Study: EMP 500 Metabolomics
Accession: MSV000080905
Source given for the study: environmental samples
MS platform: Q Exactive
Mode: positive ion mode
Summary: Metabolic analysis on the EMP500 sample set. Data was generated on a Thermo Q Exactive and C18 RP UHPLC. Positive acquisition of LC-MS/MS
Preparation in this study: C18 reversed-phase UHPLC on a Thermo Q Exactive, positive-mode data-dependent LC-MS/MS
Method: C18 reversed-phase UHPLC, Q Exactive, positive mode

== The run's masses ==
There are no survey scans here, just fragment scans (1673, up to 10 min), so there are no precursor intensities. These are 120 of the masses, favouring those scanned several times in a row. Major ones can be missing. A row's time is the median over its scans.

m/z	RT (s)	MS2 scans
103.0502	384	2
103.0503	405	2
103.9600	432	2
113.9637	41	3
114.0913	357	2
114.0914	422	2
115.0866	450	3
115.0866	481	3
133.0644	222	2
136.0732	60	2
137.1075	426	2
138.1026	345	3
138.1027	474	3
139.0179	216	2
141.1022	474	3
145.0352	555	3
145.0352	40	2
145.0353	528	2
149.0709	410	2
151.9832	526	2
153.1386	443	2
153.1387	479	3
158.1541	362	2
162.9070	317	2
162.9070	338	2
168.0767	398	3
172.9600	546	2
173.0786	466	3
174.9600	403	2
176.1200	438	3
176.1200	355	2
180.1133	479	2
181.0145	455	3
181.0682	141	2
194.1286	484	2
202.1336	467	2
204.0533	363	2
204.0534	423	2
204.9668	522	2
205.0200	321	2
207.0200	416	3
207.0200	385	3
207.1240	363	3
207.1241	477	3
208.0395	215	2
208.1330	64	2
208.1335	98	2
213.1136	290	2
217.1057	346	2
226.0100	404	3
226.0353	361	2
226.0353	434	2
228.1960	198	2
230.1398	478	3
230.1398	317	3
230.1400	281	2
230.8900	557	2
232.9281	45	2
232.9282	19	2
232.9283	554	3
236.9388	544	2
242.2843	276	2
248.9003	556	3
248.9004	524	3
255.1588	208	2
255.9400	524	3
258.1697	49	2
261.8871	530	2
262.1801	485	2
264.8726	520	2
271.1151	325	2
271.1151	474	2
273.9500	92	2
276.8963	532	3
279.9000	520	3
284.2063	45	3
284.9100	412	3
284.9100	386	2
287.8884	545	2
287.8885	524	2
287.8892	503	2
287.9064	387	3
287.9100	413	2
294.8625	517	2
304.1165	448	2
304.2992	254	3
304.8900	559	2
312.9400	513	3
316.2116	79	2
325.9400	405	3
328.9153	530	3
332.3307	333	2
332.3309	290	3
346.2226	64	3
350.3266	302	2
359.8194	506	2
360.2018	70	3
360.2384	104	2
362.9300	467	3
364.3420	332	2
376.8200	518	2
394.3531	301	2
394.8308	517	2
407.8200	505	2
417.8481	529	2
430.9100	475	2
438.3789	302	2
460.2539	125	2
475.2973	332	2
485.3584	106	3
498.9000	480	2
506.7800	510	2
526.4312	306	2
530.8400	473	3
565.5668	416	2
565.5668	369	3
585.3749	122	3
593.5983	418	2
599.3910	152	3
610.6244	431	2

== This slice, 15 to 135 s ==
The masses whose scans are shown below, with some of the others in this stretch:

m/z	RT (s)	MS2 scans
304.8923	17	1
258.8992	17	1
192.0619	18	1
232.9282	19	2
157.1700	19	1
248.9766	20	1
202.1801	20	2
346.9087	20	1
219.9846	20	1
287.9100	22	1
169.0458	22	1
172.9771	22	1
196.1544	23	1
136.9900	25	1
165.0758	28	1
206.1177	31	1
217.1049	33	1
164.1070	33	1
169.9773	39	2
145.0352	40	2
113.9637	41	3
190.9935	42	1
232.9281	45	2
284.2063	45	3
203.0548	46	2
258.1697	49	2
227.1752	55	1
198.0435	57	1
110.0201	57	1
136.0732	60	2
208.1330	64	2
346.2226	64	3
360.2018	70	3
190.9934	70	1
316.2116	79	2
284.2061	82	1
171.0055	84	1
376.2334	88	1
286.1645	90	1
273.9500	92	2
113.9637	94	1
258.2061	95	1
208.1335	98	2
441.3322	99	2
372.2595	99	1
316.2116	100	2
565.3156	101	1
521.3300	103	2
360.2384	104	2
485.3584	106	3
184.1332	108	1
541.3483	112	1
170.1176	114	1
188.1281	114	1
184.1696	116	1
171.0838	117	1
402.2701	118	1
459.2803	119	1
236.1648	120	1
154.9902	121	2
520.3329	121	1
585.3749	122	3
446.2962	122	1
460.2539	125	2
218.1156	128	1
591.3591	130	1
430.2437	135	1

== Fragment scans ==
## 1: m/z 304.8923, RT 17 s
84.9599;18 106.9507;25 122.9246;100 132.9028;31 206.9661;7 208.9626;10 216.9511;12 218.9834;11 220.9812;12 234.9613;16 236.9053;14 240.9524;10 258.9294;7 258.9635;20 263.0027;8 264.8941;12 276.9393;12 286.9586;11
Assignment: Reads as inorganic or metal-containing ion. (p = 0.65)

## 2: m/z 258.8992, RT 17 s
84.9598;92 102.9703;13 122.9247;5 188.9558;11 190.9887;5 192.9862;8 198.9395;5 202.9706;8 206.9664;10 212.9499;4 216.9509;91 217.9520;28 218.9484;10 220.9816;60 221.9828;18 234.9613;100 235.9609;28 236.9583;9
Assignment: Reads as inorganic or metal-containing ion. (p = 0.80)

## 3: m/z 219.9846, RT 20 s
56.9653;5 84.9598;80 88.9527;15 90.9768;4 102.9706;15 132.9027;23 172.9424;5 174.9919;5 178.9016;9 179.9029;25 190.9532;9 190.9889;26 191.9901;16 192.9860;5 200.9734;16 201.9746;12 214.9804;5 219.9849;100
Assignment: Reads as inorganic or metal-containing ion. (p = 0.80)

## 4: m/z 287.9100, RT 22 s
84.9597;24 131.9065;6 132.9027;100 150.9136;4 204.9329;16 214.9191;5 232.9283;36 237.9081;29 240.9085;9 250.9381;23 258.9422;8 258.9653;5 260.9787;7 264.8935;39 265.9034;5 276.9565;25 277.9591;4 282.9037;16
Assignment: Reads as inorganic or metal-containing ion. (p = 0.80)

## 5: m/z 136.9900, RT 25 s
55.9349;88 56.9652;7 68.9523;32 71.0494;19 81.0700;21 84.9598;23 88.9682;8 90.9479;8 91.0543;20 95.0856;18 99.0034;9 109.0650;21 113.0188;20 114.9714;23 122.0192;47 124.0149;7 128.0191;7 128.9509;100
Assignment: No confident formula. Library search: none.

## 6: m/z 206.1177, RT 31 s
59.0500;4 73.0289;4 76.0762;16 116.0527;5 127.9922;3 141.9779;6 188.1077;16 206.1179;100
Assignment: C12H16NO2+; most likely C12H15NO2 as [M+H]+. No structure assigned. (p = 0.74).
Possible structures for C12H15NO2 [M+H]+ (probability): 0.10 2-piperidinobenzoic acid, O=C(O)c1ccccc1N1CCCCC1 | 0.90 not listed
Peaks: 59.0500 C3H7O+ | 73.0289 C3H5O2+ | 76.0762 C3H10NO+ | 188.1077 C12H14NO+ | 206.1179 C12H16NO2+ (precursor)

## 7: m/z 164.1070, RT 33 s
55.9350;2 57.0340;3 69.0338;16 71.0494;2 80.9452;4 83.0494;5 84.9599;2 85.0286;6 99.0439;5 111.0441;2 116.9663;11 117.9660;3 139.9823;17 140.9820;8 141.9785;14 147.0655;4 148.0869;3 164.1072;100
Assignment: Best ion formula, uncertain: C10H14NO+.

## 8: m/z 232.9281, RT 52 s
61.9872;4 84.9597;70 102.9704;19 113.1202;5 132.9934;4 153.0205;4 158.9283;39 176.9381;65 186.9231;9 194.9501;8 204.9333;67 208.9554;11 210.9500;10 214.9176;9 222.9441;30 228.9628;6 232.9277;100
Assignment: Reads as inorganic or metal-containing ion. (p = 0.80)

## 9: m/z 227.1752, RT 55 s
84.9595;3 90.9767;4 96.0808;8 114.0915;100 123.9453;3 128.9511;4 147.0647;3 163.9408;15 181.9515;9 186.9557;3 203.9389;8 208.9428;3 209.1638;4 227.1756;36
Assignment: Ion formula C12H23N2O2+; adduct and structure open. (p = 0.98).
Peaks: 96.0808 C6H10N+ | 114.0915 C6H12NO+ | 227.1756 C12H23N2O2+ (precursor)

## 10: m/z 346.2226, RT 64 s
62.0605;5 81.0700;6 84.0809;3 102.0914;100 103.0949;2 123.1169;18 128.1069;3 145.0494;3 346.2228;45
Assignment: Ion formula C17H32NO6+; adduct and structure open. (p = 0.99).
Peaks: 62.0605 C2H8NO+ | 81.0700 C6H9+ | 102.0914 C5H12NO+ | 123.1169 C9H15+ | 346.2228 C17H32NO6+ (precursor)

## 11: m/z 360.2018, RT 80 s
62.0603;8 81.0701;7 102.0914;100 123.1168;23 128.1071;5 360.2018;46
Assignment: C17H30NO7+; most likely C17H29NO7 as [M+H]+. No structure assigned. (p = 0.92).
Possible structures for C17H29NO7 [M+H]+ (probability): 0.13 CC1(C)CC(OC(=O)CC(CC(=O)O)C(=O)O)CC(C)(C)N1CCO (in silico) | 0.87 not listed
Peaks: 62.0603 C2H8NO+ | 81.0701 C6H9+ | 102.0914 C5H12NO+ | 123.1168 C9H15+ | 128.1071 C7H14NO+ | 360.2018 C17H30NO7+ (precursor)

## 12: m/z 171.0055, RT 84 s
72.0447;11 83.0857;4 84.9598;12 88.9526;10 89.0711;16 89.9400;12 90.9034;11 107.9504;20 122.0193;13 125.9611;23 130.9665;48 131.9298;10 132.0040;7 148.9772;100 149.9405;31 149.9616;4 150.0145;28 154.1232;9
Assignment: Reads as inorganic or metal-containing ion. (p = 0.80)

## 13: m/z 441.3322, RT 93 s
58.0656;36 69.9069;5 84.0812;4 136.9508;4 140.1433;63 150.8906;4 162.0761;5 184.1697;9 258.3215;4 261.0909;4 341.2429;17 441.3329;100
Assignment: C24H45N2O5+; most likely C24H44N2O5 as [M+H]+. No structure assigned. (p = 0.97).
Peaks: 58.0656 C3H8N+ | 84.0812 C5H10N+ | 140.1433 C9H18N+ | 162.0761 C6H12NO4+ | 184.1697 C11H22NO+ | 341.2429 C18H33N2O4+ | 441.3329 C24H45N2O5+ (precursor)

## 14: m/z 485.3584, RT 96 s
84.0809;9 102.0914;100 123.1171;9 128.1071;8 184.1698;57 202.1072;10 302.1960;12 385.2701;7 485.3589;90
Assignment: C26H49N2O6+; most likely C26H48N2O6 as [M+H]+. No structure assigned. (p = 0.98). Class: Piperidines.
Possible structures for C26H48N2O6 [M+H]+ (probability): 0.49 CC1(C)CC(OC(=O)CCC(=O)OC2CC(C)(C)N(CCO)C(C)(C)C2)CC(C)(C)N1CCO | 0.05 CCON1C(C)(C)CC(OC(=O)CCC(=O)OC2CC(C)(C)N(OCC)C(C)(C)C2)CC1(C)C | 0.46 not listed
Peaks: 84.0809 C5H10N+ | 102.0914 C5H12NO+ | 123.1171 C9H15+ | 128.1071 C7H14NO+ | 184.1698 C11H22NO+ | 202.1072 C9H16NO4+ | 302.1960 C15H28NO5+ | 385.2701 C20H37N2O5+ | 485.3589 C26H49N2O6+ (precursor)

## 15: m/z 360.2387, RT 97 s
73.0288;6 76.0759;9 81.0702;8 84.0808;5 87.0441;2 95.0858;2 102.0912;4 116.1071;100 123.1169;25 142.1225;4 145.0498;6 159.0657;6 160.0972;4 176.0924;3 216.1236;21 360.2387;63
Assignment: C18H34NO6+; most likely C18H33NO6 as [M+H]+. No structure assigned. (p = 0.95).
Peaks: 73.0288 C3H5O2+ | 76.0759 C3H10NO+ | 81.0702 C6H9+ | 84.0808 C5H10N+ | 102.0912 C5H12NO+ | 116.1071 C6H14NO+ | 123.1169 C9H15+ | 145.0498 C6H9O4+ | 159.0657 C7H11O4+ | 216.1236 C10H18NO4+ | 360.2387 C18H34NO6+ (precursor)

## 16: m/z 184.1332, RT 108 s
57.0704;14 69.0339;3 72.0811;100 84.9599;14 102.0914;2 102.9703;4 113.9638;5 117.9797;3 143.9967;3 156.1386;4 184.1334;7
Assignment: Ion formula C10H18NO2+; adduct and structure open. (p = 0.99).
Peaks: 57.0704 C4H9+ | 72.0811 C4H10N+ | 156.1386 C9H18NO+ | 184.1334 C10H18NO2+ (precursor)

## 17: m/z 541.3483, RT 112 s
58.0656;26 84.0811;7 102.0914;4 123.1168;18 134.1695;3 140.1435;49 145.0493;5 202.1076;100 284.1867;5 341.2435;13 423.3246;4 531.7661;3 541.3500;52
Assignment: C28H49N2O8+; most likely C28H48N2O8 as [M+H]+. No structure assigned. (p = 0.90).
Possible structures for C28H48N2O8 [M+H]+ (probability): 0.16 CC1(C)CC(OC(=O)CCC(=O)OCCOC(=O)CCC(=O)OC2CC(C)(C)NC(C)(C)C2)CC(C)(C)N1 (in silico) | 0.84 not listed
Peaks: 58.0656 C3H8N+ | 84.0811 C5H10N+ | 123.1168 C9H15+ | 140.1435 C9H18N+ | 145.0493 C6H9O4+ | 202.1076 C9H16NO4+ | 284.1867 C15H26NO4+ | 341.2435 C18H33N2O4+ | 541.3500 C28H49N2O8+ (precursor)

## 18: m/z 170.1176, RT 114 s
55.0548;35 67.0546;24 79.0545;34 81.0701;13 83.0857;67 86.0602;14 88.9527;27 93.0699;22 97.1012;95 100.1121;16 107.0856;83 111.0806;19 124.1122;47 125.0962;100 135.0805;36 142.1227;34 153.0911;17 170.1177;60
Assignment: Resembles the [M+H-H2O]+ spectrum of Azelaic acid (O=C(O)CCCCCCCC(=O)O, m/z 171.1016); the precursor differs by +HN -O. Ion formula C9H16NO2+. The link is tentative.
Peaks: 55.0548 C4H7+ | 67.0546 C5H7+ | 79.0545 C6H7+ | 81.0701 C6H9+ | 83.0857 C6H11+ | 93.0699 C7H9+ | 97.1012 C7H13+ | 100.1121 C6H14N+ | 107.0856 C8H11+ | 111.0806 C7H11O+ | 124.1122 C8H14N+ | 125.0962 C8H13O+ | 135.0805 C9H11O+ | 153.0911 C9H13O2+ | 170.1177 C9H16NO2+ (precursor)

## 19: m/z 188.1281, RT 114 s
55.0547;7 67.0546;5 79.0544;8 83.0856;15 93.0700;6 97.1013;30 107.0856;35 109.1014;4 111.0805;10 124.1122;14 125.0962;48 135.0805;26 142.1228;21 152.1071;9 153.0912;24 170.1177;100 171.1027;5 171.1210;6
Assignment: [M+H]+ of C9H17NO3; best candidate, uncertain: 9-amino-9-oxononanoic acid, NC(=O)CCCCCCCC(=O)O. (p = 0.53).
Possible structures for C9H17NO3 [M+H]+ (probability): 0.53 9-amino-9-oxononanoic acid, NC(=O)CCCCCCCC(=O)O | 0.07 8-amino-7-oxononanoic acid, CC(N)C(=O)CCCCCC(=O)O | 0.05 8-amino-2-methyl-8-oxooctanoic acid, CC(CCCCCC(N)=O)C(=O)O | 0.35 not listed
Peaks: 55.0547 C4H7+ | 67.0546 C5H7+ | 79.0544 C6H7+ | 83.0856 C6H11+ | 93.0700 C7H9+ | 97.1013 C7H13+ | 107.0856 C8H11+ | 111.0805 C7H11O+ | 124.1122 C8H14N+ | 125.0962 C8H13O+ | 135.0805 C9H11O+ | 142.1228 C8H16NO+ | 152.1071 C9H14NO+ | 153.0912 C9H13O2+ | 170.1177 C9H16NO2+ | 171.1027 C9H15O3+

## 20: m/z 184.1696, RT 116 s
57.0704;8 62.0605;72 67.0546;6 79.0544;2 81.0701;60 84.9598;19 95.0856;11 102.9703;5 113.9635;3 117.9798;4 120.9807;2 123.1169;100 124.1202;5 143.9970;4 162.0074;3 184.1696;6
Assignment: Ion formula C11H22NO+; adduct and structure open. (p = 0.99).
Peaks: 57.0704 C4H9+ | 62.0605 C2H8NO+ | 67.0546 C5H7+ | 81.0701 C6H9+ | 95.0856 C7H11+ | 123.1169 C9H15+ | 184.1696 C11H22NO+ (precursor)

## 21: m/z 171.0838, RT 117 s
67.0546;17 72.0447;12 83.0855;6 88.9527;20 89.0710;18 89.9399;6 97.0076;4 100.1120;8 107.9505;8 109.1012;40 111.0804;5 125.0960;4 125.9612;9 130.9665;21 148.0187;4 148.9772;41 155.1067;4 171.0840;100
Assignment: Low-mass fragments fit 111.0804 C7H11O+, 109.1012 C8H13+, 89.0710 C3H9N2O+, 83.0855 C6H11+, 72.0447 C3H6NO+, 67.0546 C5H7+. No confident formula. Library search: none.

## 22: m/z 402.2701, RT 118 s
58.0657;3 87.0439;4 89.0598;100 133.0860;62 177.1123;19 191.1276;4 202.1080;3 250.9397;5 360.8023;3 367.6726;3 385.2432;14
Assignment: C17H40NO9+; most likely C17H36O9 as [M+NH4]+. No structure assigned. (p = 0.98). Class: Organooxygen compounds.
Possible structures for C17H36O9 [M+NH4]+ (probability): 0.23 COCCOCCOCCOCCOCCOCCOCCOCCO | 0.06 OCCOCCOCCOCCCOCCOCCOCCOCCO (in silico) | 0.03 OCCOCCOCCCOCCOCCOCCOCCOCCO (in silico) | 0.68 not listed
Peaks: 89.0598 C4H9O2+ | 133.0860 C6H13O3+ | 177.1123 C8H17O4+ | 191.1276 C9H19O4+ | 385.2432 C17H37O9+

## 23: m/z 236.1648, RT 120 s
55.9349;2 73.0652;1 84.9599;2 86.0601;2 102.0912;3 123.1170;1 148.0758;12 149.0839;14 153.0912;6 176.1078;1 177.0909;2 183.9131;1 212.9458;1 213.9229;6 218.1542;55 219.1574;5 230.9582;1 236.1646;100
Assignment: C14H22NO2+; most likely C14H21NO2 as [M+H]+. No structure assigned. (p = 0.72).
Possible structures for C14H21NO2 [M+H]+ (probability): 0.14 5-(2,2-dimethylpyrrolidin-1-yl)-2-(1-hydroxyethyl)phenol, CC(O)c1ccc(N2CCCC2(C)C)cc1O | 0.86 not listed
Peaks: 102.0912 C5H12NO+ | 148.0758 C9H10NO+ | 149.0839 C9H11NO+• | 153.0912 C9H13O2+ | 218.1542 C14H20NO+ | 236.1646 C14H22NO2+ (precursor)

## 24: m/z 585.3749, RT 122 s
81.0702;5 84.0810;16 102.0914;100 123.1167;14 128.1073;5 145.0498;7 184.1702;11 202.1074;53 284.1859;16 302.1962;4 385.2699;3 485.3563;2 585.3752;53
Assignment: Best ion formula, uncertain: C30H53N2O9+. (p = 0.69).
Possible structures for C30H52N2O9 [M+H]+ (probability): 0.10 CC1(C)CC(OC(=O)CCC(=O)OC2CC(C)(C)N(CCOC(=O)CCC(=O)O)C(C)(C)C2)CC(C)(C)N1CCO (in silico) | 0.90 not listed
Peaks: 81.0702 C6H9+ | 84.0810 C5H10N+ | 102.0914 C5H12NO+ | 123.1167 C9H15+ | 128.1073 C7H14NO+ | 145.0498 C6H9O4+ | 184.1702 C11H22NO+ | 202.1074 C9H16NO4+ | 284.1859 C15H26NO4+ | 302.1962 C15H28NO5+ | 585.3752 C30H53N2O9+ (precursor)

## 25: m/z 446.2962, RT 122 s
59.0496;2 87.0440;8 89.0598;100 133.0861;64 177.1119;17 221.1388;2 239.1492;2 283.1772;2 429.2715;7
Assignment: C19H44NO10+; most likely C19H40O10 as [M+NH4]+. No structure assigned. (p = 0.99). Class: Organooxygen compounds.
Possible structures for C19H40O10 [M+NH4]+ (probability): 0.27 CC(O)COCCOCCOCCOCCOCCOCCOCCOCCO | 0.09 CC(CO)OCCOCCOCCOCCOCCOCCOCCOCCO (in silico) | 0.07 nonaethylene glycol monomethyl ether, COCCOCCOCCOCCOCCOCCOCCOCCOCCO | 0.04 OCCCOCCOCCOCCOCCOCCOCCOCCOCCO (in silico) | 0.53 not listed
Peaks: 87.0440 C4H7O2+ | 89.0598 C4H9O2+ | 133.0861 C6H13O3+ | 177.1119 C8H17O4+ | 429.2715 C19H41O10+

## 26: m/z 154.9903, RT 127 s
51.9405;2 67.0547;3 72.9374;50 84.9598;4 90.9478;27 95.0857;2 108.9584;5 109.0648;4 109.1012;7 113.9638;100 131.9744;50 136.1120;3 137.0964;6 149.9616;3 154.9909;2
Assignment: Reads as inorganic or metal-containing ion. (p = 0.80)

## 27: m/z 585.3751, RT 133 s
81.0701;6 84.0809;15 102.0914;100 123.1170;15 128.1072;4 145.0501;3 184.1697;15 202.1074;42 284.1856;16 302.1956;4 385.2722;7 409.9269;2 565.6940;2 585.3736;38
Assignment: Best ion formula, uncertain: C30H53N2O9+. (p = 0.69).
Possible structures for C30H52N2O9 [M+H]+ (probability): 0.10 CC1(C)CC(OC(=O)CCC(=O)OC2CC(C)(C)N(CCOC(=O)CCC(=O)O)C(C)(C)C2)CC(C)(C)N1CCO (in silico) | 0.90 not listed
Peaks: 81.0701 C6H9+ | 84.0809 C5H10N+ | 102.0914 C5H12NO+ | 123.1170 C9H15+ | 184.1697 C11H22NO+ | 202.1074 C9H16NO4+ | 284.1856 C15H26NO4+ | 585.3736 C30H53N2O9+ (precursor)

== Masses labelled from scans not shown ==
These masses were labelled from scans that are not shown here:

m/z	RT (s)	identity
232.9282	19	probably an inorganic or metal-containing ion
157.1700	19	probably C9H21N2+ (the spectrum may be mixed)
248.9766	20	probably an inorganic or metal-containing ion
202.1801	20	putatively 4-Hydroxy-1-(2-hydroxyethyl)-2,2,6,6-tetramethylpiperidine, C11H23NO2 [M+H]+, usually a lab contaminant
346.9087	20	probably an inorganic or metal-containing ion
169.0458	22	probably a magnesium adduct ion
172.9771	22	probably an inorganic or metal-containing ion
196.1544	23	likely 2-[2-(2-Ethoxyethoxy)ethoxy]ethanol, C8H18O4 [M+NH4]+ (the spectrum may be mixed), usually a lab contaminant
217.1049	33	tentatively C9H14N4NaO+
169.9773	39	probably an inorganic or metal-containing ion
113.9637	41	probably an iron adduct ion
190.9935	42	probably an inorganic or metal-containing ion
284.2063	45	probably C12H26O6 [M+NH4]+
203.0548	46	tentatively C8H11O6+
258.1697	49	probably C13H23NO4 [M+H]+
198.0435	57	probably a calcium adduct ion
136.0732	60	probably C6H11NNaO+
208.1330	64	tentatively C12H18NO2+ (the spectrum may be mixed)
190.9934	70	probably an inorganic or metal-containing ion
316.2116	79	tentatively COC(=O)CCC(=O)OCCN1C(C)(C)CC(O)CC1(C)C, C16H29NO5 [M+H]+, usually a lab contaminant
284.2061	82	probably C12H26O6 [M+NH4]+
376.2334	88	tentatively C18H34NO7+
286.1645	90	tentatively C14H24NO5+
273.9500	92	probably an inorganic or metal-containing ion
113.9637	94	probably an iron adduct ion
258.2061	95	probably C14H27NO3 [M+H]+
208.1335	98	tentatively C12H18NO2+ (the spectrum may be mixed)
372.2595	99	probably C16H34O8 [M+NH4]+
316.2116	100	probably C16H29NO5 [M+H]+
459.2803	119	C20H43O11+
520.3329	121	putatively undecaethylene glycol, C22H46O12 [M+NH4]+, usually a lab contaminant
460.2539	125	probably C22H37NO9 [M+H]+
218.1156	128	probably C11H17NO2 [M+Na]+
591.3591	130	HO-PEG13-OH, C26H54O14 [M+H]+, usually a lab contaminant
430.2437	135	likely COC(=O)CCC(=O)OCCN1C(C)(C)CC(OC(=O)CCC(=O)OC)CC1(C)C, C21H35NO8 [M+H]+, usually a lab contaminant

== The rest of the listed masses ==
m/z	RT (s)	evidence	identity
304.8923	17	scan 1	probably an inorganic or metal-containing ion
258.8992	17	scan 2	probably an inorganic or metal-containing ion
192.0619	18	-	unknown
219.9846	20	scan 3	probably an inorganic or metal-containing ion
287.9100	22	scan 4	probably an inorganic or metal-containing ion
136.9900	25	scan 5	unknown
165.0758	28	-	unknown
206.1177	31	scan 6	probably C12H15NO2 [M+H]+
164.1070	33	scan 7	tentatively C10H14NO+
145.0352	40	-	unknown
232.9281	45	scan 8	probably an inorganic or metal-containing ion
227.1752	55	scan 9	C12H23N2O2+
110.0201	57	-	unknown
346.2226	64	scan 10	C17H32NO6+
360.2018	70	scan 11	probably C17H29NO7 [M+H]+
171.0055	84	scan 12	probably an inorganic or metal-containing ion
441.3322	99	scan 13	probably C24H44N2O5 [M+H]+
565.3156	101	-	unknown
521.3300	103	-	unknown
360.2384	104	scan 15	probably C18H33NO6 [M+H]+
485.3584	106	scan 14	probably C26H48N2O6 [M+H]+
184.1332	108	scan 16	C10H18NO2+
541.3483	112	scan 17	probably C28H48N2O8 [M+H]+
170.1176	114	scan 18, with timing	probably [M+H-H2O]+ of the molecule that gives 188.1281 (tentatively 9-amino-9-oxononanoic acid)
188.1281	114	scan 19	tentatively 9-amino-9-oxononanoic acid, C9H17NO3 [M+H]+
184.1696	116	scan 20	C11H22NO+
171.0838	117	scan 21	unknown
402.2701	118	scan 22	probably C17H36O9 [M+NH4]+
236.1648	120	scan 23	probably C14H21NO2 [M+H]+
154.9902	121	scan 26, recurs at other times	probably an inorganic or metal-containing ion (perhaps background, or a peak's tail)
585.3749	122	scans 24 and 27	tentatively C30H53N2O9+
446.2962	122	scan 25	probably C19H40O10 [M+NH4]+

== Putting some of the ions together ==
- At 114 s, 2 masses probably come from one molecule, tentatively 9-amino-9-oxononanoic acid (C9H17NO3): 188.1281 [M+H]+ and 170.1176 [M+H-H2O]+.